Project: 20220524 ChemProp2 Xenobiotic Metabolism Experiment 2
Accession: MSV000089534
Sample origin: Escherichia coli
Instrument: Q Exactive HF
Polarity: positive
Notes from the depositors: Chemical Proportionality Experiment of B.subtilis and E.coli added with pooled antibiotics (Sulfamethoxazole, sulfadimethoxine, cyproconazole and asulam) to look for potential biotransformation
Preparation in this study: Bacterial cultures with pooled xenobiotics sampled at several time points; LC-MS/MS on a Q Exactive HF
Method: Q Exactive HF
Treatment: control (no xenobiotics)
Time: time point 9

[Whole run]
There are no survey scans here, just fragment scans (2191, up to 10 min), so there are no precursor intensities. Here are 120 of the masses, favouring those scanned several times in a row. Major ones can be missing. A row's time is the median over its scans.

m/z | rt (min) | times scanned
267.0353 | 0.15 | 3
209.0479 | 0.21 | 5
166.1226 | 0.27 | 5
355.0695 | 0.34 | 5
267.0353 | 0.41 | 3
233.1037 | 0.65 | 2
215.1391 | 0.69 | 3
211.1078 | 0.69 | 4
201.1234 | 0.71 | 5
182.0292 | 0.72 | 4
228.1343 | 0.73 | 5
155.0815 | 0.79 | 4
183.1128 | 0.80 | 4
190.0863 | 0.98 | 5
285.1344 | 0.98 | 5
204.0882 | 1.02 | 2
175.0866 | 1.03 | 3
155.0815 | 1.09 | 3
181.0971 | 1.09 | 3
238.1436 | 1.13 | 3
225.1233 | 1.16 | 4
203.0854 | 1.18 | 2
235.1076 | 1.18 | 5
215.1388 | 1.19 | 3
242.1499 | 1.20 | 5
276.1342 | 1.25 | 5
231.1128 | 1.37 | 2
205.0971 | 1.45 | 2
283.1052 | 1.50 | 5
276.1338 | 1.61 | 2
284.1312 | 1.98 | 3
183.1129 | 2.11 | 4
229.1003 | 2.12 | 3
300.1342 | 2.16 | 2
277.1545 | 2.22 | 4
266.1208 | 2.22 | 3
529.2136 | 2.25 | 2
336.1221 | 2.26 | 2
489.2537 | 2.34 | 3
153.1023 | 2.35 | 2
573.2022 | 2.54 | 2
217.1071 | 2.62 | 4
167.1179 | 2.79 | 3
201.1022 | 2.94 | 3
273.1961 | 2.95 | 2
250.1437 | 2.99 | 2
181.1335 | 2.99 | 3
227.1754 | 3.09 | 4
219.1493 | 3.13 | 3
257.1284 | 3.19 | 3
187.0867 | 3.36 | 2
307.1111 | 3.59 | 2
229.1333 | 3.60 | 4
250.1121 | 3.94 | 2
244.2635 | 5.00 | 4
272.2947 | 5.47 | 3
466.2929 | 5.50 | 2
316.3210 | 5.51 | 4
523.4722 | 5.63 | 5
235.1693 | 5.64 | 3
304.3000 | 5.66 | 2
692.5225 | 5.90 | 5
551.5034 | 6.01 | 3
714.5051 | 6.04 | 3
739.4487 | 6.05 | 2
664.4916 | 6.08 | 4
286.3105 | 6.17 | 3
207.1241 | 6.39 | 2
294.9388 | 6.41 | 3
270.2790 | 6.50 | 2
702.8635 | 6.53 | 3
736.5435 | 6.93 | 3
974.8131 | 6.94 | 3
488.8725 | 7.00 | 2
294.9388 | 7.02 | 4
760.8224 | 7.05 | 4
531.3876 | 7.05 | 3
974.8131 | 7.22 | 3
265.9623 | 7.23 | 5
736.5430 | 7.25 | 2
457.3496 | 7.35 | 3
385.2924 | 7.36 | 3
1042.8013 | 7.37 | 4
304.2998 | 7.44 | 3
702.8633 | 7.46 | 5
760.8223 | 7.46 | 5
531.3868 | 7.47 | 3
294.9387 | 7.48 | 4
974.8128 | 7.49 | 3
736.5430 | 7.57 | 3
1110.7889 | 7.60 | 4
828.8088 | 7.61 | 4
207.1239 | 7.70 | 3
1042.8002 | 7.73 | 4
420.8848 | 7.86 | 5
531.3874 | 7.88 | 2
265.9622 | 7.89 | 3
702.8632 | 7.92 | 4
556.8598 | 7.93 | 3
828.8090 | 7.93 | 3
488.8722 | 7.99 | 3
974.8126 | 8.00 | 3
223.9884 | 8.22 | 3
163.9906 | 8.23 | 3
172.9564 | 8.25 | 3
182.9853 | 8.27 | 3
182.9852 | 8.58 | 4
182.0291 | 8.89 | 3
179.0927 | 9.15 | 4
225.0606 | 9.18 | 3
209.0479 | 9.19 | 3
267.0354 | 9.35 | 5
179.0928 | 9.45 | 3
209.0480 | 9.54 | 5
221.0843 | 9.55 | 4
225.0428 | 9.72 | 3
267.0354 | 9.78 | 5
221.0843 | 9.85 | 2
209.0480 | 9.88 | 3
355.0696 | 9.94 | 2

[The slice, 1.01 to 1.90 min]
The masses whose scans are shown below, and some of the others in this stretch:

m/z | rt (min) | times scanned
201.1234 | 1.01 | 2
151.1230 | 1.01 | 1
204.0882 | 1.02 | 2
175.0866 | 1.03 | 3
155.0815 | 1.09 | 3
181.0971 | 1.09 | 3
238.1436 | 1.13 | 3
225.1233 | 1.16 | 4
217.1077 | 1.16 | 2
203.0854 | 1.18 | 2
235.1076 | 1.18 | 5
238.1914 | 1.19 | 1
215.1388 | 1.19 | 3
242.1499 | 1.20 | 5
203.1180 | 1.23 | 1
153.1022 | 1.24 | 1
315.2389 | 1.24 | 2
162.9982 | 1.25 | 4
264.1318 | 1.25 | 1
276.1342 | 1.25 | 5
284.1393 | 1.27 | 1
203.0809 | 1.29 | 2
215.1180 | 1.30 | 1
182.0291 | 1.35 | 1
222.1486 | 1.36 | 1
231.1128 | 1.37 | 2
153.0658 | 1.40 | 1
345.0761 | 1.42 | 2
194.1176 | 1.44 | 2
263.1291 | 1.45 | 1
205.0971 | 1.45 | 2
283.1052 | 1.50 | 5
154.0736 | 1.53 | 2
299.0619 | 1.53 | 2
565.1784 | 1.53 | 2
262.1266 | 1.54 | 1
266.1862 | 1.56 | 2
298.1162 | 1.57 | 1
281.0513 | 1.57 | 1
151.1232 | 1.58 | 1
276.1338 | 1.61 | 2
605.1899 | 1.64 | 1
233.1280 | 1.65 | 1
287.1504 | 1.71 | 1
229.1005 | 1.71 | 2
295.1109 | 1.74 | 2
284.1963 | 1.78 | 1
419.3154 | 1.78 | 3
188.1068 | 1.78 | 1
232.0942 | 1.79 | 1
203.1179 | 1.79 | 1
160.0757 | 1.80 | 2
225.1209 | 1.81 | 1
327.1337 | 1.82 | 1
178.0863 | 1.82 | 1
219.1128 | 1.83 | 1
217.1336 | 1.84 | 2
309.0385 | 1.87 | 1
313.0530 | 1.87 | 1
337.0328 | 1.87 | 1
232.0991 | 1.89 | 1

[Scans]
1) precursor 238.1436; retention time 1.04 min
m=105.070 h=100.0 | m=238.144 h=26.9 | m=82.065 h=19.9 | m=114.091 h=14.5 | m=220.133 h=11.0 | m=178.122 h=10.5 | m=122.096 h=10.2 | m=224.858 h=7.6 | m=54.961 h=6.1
Assigned product ions: 105.070 C8H9+, 82.065 C5H8N+. Likely formula C13H19NO3 ([M+H]+, ion C13H20NO3+). Estimated probability 0.93.

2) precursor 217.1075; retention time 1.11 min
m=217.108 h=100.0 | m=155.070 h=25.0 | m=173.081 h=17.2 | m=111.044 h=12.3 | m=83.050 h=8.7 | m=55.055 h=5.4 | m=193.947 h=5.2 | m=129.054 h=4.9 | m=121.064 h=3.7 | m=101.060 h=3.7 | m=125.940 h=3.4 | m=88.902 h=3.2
Precursor loses C6H10O5 to 55.055. Peaks explained: 173.081 C8H13O4+, 155.070 C8H11O3+. Likely formula C10H16O5 ([M+H]+, ion C10H17O5+). Estimated probability 0.79.

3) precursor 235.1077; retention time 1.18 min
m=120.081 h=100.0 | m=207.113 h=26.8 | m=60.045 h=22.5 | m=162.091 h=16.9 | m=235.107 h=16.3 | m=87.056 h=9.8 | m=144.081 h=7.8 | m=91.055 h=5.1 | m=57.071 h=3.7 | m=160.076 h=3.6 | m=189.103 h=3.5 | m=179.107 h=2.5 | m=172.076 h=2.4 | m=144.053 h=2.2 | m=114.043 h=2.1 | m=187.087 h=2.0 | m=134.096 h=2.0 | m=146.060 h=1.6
Precursor loses CO to 207.113. Assigned ions: 207.113 C11H15N2O2+, 120.081 C8H10N+. [M+H]+ of C12H14N2O3; a weak lead is CYCLO(-PHE-SER), O=C1NC(Cc2ccccc2)C(=O)NC1CO or something close to it. Estimated probability 0.62.

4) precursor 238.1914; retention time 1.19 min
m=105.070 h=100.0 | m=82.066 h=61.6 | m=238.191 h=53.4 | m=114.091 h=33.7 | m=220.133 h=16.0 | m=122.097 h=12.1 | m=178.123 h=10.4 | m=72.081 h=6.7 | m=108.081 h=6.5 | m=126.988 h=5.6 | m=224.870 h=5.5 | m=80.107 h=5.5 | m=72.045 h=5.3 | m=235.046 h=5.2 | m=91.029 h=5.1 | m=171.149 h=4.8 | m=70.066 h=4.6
Candidate ion formulas, none certain: C13H24N3O+ 0.83. If right, neutral C13H23N3O, [M+H]+. Assuming C13H24N3O+: assigned product ions: 105.070 C8H9+, 82.066 C5H8N+.

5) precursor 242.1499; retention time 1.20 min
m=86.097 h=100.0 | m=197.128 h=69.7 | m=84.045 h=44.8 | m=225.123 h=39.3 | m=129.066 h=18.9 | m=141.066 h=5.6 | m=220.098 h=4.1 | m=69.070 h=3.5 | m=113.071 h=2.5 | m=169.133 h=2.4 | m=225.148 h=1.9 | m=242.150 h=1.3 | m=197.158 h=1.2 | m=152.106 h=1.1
Precursor loses NH3 to 225.123, CH3NO to 197.128. Fragments: 197.128 C10H17N2O2+, 86.097 C5H12N+. [M+H]+ of C11H19N3O3; a weak lead is CC(C)CC1NC(=O)C(CCC(N)=O)NC1=O or something close to it. Estimated probability 0.64.

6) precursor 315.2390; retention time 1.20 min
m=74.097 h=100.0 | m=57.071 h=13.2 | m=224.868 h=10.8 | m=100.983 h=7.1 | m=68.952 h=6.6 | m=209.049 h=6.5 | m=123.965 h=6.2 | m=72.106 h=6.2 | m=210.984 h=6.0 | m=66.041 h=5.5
Small ions: 74.097 C4H12N+. Candidate ion formulas, none certain: C15H31N4O3+ 0.09.

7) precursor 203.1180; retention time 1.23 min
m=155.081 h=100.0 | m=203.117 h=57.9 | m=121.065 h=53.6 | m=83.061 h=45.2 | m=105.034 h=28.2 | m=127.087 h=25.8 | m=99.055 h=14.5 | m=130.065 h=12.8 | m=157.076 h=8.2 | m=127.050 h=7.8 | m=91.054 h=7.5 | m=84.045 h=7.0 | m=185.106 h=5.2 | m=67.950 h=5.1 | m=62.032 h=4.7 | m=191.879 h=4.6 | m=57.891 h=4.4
Ion formula C12H15N2O+; adduct and structure open. This scan alone may not settle the call. Estimated probability 0.95.

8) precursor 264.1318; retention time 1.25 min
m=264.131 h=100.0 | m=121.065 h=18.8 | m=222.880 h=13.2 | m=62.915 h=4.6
Comes out with scan 5, and together they fit one molecule, C11H19N3O3, as [M+H]+ there and [M+Na]+ here. [M+Na]+ of C11H19N3O3; a weak lead is CC(C)CC1NC(=O)C(CCC(N)=O)NC1=O or something close to it. Another ion of the same compound would help confirm this. Estimated probability 0.59.

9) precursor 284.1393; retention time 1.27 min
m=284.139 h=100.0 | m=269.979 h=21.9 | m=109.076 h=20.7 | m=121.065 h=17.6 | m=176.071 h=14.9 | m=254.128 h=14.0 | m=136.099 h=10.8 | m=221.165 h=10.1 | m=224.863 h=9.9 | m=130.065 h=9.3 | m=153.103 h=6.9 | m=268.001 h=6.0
Likely formula C16H17N3O2 ([M+H]+, ion C16H18N3O2+). This scan alone may not settle the call. Estimated probability 0.71.

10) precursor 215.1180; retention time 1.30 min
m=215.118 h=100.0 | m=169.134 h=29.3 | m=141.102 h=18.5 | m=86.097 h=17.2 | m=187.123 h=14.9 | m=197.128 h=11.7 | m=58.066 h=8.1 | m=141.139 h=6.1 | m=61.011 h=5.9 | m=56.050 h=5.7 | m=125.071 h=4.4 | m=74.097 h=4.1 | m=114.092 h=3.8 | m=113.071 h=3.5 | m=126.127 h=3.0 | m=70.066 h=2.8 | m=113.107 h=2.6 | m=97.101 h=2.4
Precursor loses CO to 187.123. Assigned product ions: 187.123 C12H15N2+, 125.071 C6H9N2O+, 58.066 C3H8N+, 56.050 C3H6N+. Best ion formula, uncertain: C13H15N2O+.

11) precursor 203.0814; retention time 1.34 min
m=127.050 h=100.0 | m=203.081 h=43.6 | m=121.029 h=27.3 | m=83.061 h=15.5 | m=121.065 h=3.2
Fragments: 127.050 C5H7N2O2+, 121.029 C7H5O2+, 83.061 C4H7N2+. Ion formula C11H11N2O2+; adduct and structure open. Possibly formed in the source. Estimated probability 0.99.

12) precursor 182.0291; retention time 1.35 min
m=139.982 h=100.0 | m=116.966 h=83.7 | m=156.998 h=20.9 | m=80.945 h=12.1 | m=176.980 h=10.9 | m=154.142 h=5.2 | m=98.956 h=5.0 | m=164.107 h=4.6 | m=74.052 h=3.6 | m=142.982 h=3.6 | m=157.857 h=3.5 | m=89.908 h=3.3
Reads as inorganic or metal-containing ion. Estimated probability 0.80.

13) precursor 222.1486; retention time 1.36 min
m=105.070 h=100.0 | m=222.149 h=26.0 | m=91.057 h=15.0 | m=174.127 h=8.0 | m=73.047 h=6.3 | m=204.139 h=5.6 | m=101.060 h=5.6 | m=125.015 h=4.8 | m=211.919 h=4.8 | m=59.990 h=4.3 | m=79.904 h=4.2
Assigned product ions: 204.139 C13H18NO+, 174.127 C12H16N+, 105.070 C8H9+, 101.060 C5H9O2+. Ion formula C13H20NO2+; adduct and structure open. Estimated probability 1.00.

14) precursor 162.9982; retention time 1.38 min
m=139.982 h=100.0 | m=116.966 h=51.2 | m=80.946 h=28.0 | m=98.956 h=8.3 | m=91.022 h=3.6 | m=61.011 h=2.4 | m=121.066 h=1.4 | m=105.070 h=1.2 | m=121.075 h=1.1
Reads as inorganic or metal-containing ion. Estimated probability 0.80.

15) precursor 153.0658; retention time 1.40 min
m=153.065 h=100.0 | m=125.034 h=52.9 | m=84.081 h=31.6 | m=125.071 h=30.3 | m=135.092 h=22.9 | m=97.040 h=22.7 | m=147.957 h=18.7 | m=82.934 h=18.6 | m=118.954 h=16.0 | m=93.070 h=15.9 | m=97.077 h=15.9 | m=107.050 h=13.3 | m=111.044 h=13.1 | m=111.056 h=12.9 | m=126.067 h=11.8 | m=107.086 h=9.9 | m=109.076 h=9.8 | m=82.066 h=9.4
Precursor loses CO to 125.071, C2H4 to 125.034, C2H2O to 111.056, CO2 to 109.076. Fragment formulas: 125.071 C6H9N2O+, 125.034 C5H5N2O2+, 97.040 C4H5N2O+. [M+H]+ of C7H8N2O2; best candidate, uncertain: ethyl pyrazine-2-carboxylate, CCOC(=O)c1cnccn1.

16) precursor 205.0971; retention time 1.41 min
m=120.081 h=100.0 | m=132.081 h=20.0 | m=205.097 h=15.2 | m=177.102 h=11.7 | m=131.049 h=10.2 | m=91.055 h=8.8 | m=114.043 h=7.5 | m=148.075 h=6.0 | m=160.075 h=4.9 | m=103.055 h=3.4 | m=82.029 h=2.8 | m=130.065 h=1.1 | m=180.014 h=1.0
Precursor loses CO to 177.102. Peaks explained: 177.102 C10H13N2O+, 148.075 C9H10NO+, 132.081 C9H10N+, 131.049 C9H7O+, 120.081 C8H10N+, 91.055 C7H7+. [M+H]+ of C11H12N2O2; a weak lead is O=C1CNC(=O)C(Cc2ccccc2)N1 or something close to it. Estimated probability 0.58.

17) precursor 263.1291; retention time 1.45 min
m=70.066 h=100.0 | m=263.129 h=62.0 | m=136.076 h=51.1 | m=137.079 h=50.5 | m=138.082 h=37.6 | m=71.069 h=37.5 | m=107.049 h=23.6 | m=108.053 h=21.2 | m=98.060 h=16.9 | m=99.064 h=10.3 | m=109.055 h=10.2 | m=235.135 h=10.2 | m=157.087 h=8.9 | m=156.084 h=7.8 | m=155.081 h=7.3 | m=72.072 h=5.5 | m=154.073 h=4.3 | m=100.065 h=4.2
Precursor loses CO to 235.135. Small ions: 157.087 C8H13O3+, 107.049 C7H7O+, 98.060 C5H8NO+, 70.066 C4H8N+. Often a marker: 70.066 (proline immonium); isomers are possible.

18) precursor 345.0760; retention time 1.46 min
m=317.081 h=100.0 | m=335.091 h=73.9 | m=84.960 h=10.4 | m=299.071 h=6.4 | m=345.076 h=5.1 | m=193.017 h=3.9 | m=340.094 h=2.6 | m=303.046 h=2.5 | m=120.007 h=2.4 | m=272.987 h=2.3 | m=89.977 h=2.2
Precursor loses CO to 317.081. Assigned ions: 317.081 C20H13O4+, 299.071 C20H11O3+. Best ion formula, uncertain: C21H13O5+. Estimated probability 0.72.

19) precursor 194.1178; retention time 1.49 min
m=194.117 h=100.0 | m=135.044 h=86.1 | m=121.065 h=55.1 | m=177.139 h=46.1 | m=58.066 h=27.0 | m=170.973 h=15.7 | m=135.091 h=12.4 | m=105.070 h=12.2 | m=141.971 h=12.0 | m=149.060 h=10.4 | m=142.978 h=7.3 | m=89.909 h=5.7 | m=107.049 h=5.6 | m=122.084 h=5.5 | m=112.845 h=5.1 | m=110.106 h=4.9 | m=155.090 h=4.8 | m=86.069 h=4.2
Precursor loses C2H7N to 149.060, C3H9N to 135.044. Likely formula C11H15NO2 ([M+H]+, ion C11H16NO2+). This scan alone may not settle the call. Estimated probability 0.77.

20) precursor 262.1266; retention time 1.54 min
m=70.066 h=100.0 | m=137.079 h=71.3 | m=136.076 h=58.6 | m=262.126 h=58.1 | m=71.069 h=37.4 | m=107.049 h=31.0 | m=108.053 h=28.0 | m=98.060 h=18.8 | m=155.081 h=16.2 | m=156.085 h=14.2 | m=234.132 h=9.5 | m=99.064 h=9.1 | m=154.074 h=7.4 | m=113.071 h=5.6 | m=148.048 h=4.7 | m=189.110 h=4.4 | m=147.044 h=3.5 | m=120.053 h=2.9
[M+H]+ of C14H16N2O3: cyclo(tyrosyl-prolyl), O=C1NC(Cc2ccc(O)cc2)C(=O)N2CCCC12, or an isomer much like it. The selected precursor is its M+1 isotope peak. Estimated probability 0.93.

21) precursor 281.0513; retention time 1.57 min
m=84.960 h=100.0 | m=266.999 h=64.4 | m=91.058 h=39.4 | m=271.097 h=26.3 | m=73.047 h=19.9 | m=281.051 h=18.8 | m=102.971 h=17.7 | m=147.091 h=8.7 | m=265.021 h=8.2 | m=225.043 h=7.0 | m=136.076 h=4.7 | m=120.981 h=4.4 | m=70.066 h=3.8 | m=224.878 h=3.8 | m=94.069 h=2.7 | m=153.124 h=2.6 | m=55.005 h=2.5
Reads as siloxane background ion. Estimated probability 0.95.

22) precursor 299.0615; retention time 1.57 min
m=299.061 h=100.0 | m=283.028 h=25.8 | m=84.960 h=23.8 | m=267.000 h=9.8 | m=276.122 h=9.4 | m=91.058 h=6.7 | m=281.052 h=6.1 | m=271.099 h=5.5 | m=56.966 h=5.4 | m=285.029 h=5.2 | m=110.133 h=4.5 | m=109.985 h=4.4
Reads as metal adduct ion. This scan alone may not settle the call. Estimated probability 0.73.

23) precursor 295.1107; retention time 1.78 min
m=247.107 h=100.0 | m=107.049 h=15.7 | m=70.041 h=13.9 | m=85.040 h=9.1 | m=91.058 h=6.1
Precursor loses CH4S to 247.107. [M+H]+ of C14H18N2O3S; probably CSCCC1NC(=O)C(Cc2ccc(O)cc2)NC1=O or a near isomer. Estimated probability 0.71. Likely class: Carboxylic acids and derivatives. This scan alone may not settle the call.

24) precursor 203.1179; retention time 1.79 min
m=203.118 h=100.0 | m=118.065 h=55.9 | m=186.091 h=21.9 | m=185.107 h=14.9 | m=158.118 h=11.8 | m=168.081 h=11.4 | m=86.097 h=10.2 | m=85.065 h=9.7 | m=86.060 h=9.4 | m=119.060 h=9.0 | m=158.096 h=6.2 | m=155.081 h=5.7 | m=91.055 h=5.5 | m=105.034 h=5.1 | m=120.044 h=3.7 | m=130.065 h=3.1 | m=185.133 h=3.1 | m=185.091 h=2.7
Peaks explained: 186.091 C12H12NO+, 118.065 C8H8N+. Ion formula C12H15N2O+; adduct and structure open. Estimated probability 0.99.

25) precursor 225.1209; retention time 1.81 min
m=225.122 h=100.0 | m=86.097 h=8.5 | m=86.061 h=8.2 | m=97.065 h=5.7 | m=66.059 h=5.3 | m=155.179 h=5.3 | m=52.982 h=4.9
Ion formula C9H18N2NaO3+; adduct and structure open. Another ion of the same compound would help confirm this. Estimated probability 0.97.

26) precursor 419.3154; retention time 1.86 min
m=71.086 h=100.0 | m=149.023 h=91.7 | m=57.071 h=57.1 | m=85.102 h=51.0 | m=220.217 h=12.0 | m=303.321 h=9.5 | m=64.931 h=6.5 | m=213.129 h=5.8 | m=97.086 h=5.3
Assigned product ions: 149.023 C8H5O3+, 71.086 C5H11+, 57.071 C4H9+. Likely formula C26H42O4 ([M+H]+, ion C26H43O4+). Estimated probability 0.97. Likely class: Benzene and substituted derivatives.

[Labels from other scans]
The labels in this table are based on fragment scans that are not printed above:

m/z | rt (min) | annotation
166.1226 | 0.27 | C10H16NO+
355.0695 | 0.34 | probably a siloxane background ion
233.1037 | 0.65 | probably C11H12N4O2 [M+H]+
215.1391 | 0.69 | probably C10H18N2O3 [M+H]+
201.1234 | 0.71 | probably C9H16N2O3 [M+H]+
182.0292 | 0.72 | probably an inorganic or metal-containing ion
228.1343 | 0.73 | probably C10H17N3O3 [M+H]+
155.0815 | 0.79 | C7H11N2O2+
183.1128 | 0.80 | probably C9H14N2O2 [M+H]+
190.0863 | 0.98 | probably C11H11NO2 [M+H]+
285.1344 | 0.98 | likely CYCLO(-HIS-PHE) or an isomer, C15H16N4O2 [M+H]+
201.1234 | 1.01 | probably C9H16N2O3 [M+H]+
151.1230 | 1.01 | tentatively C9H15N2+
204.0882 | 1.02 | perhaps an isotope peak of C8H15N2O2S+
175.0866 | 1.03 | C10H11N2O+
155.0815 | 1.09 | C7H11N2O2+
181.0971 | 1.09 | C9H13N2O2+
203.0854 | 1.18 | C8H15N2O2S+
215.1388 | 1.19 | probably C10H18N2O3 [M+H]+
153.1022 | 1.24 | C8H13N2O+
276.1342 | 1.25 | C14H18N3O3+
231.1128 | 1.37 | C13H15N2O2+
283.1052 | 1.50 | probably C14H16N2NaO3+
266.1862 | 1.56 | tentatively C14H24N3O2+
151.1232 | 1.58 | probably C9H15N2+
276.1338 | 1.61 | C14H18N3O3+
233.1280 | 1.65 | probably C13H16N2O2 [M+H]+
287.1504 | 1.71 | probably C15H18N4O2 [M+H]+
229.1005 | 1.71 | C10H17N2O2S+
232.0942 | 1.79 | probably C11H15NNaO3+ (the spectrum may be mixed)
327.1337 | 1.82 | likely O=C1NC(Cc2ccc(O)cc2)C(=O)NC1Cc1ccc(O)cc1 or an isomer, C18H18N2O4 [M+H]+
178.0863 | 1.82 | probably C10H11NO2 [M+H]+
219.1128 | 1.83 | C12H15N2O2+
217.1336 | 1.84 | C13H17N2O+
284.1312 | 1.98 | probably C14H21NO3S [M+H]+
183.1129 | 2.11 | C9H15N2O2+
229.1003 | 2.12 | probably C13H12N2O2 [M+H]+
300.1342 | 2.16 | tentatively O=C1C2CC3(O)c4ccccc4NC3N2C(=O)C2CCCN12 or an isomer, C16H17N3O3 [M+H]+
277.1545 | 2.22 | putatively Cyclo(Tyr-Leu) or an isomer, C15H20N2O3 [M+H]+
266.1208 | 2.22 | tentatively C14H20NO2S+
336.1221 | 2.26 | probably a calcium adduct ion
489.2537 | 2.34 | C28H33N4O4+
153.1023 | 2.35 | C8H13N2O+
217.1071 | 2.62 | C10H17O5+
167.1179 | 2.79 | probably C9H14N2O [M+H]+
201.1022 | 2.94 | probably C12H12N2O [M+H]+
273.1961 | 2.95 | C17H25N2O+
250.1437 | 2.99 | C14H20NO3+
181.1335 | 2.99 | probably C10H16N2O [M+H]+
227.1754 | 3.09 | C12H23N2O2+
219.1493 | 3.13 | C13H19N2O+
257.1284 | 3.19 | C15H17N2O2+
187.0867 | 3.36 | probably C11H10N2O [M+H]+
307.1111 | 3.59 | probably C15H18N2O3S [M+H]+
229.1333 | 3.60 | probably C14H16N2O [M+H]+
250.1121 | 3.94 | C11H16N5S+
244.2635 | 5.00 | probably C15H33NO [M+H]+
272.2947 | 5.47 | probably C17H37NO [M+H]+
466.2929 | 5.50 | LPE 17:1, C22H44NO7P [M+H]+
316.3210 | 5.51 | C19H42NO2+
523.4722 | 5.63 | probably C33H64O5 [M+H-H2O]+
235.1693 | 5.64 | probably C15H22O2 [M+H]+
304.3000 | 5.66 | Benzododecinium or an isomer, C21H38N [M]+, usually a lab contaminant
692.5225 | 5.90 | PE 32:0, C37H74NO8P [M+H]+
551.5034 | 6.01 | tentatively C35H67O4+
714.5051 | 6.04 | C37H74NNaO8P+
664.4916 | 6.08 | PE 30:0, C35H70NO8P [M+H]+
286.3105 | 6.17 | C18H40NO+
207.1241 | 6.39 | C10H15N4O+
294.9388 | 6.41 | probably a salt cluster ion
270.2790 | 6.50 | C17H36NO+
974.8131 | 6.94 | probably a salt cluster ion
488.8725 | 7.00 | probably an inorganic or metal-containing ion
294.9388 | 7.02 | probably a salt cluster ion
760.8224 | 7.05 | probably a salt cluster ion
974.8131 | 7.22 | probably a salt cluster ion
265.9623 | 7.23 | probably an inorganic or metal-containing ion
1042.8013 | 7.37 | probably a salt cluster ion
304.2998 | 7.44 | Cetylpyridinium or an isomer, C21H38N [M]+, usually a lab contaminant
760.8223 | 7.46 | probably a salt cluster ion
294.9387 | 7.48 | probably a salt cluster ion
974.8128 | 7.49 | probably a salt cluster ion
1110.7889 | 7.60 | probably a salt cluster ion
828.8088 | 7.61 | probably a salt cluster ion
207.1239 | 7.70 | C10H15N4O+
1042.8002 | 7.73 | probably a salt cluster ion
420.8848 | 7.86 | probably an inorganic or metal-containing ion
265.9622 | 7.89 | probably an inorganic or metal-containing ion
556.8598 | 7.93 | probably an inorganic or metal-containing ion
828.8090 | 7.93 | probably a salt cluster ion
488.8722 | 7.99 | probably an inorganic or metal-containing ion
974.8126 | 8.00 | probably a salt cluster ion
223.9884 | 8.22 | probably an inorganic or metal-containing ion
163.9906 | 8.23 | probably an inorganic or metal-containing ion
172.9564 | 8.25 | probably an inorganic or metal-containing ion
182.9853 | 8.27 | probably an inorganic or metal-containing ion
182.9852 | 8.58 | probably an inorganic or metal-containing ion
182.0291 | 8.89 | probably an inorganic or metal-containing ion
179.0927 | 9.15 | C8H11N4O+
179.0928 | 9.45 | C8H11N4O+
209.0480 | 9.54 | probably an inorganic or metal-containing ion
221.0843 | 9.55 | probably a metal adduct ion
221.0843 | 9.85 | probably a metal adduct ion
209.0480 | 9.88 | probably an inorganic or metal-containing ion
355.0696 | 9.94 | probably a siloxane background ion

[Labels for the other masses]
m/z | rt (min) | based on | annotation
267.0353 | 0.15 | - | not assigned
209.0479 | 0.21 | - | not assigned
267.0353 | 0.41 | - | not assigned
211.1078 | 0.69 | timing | probably [M+H-NH3]+ of the molecule that gives 228.1343 (C10H17N3O3)
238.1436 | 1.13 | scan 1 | probably C13H19NO3 [M+H]+
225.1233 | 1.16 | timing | probably [M+H-NH3]+ of the molecule that gives 242.1499 (tentatively CC(C)CC1NC(=O)C(CCC(N)=O)NC1=O or an isomer)
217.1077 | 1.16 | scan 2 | probably C10H16O5 [M+H]+
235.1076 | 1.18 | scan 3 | tentatively CYCLO(-PHE-SER) or an isomer, C12H14N2O3 [M+H]+
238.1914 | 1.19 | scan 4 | not assigned
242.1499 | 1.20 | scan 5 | tentatively CC(C)CC1NC(=O)C(CCC(N)=O)NC1=O or an isomer, C11H19N3O3 [M+H]+
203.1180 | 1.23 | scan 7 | probably C12H15N2O+
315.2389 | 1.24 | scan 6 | not assigned
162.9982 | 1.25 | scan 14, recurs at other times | probably an inorganic or metal-containing ion (perhaps background, or a peak's tail)
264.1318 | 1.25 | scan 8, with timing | probably [M+Na]+ of the molecule that gives 242.1499 (tentatively CC(C)CC1NC(=O)C(CCC(N)=O)NC1=O or an isomer)
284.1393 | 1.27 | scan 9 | probably C16H17N3O2 [M+H]+
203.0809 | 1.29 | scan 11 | C11H11N2O2+
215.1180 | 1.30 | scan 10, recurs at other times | tentatively C13H15N2O+ (perhaps background, or a peak's tail)
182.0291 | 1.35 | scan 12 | probably an inorganic or metal-containing ion
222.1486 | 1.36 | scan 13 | C13H20NO2+
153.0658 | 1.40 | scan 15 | tentatively ethyl pyrazine-2-carboxylate, C7H8N2O2 [M+H]+
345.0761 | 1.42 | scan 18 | tentatively C21H13O5+
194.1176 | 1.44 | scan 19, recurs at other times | probably C11H15NO2 [M+H]+ (perhaps background, or a peak's tail)
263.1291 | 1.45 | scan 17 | not assigned
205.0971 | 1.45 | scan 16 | tentatively O=C1CNC(=O)C(Cc2ccccc2)N1 or an isomer, C11H12N2O2 [M+H]+
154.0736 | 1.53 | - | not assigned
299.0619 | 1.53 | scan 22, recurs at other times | probably a metal adduct ion (perhaps background, or a peak's tail)
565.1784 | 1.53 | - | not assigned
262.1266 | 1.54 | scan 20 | perhaps an isotope peak of C14H17N2O3+
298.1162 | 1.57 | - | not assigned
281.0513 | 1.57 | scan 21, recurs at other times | probably a siloxane background ion (perhaps background, or a peak's tail)
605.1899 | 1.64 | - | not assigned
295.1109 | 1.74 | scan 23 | likely CSCCC1NC(=O)C(Cc2ccc(O)cc2)NC1=O or an isomer, C14H18N2O3S [M+H]+
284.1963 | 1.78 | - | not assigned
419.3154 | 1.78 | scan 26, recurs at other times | probably C26H42O4 [M+H]+ (perhaps background, or a peak's tail)
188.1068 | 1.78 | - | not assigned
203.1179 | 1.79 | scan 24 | C12H15N2O+
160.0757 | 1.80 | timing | probably [M+H-H2O]+ of the molecule that gives 178.0863 (C10H11NO2)
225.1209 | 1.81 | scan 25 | probably C9H18N2NaO3+
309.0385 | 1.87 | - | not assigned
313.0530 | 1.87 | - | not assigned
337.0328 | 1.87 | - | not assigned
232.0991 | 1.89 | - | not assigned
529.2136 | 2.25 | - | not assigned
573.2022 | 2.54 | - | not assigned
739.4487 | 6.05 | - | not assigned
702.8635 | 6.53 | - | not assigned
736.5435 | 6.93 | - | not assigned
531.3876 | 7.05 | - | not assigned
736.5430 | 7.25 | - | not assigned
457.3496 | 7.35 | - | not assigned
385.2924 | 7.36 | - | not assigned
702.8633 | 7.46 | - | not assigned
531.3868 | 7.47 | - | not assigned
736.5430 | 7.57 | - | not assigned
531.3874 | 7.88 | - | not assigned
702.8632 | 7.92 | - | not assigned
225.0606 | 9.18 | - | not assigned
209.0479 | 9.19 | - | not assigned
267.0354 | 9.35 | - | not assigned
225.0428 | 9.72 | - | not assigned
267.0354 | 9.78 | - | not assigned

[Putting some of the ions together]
- At 0.73 min, 2 masses probably come from one molecule, C10H17N3O3: 228.1343 [M+H]+ and 211.1078 [M+H-NH3]+.
- At 1.20 min, 3 masses probably come from one molecule, tentatively CC(C)CC1NC(=O)C(CCC(N)=O)NC1=O or an isomer (C11H19N3O3): 242.1499 [M+H]+, 264.1318 [M+Na]+ and 225.1233 [M+H-NH3]+.
- At 1.82 min, 2 masses probably come from one molecule, C10H11NO2: 178.0863 [M+H]+ and 160.0757 [M+H-H2O]+.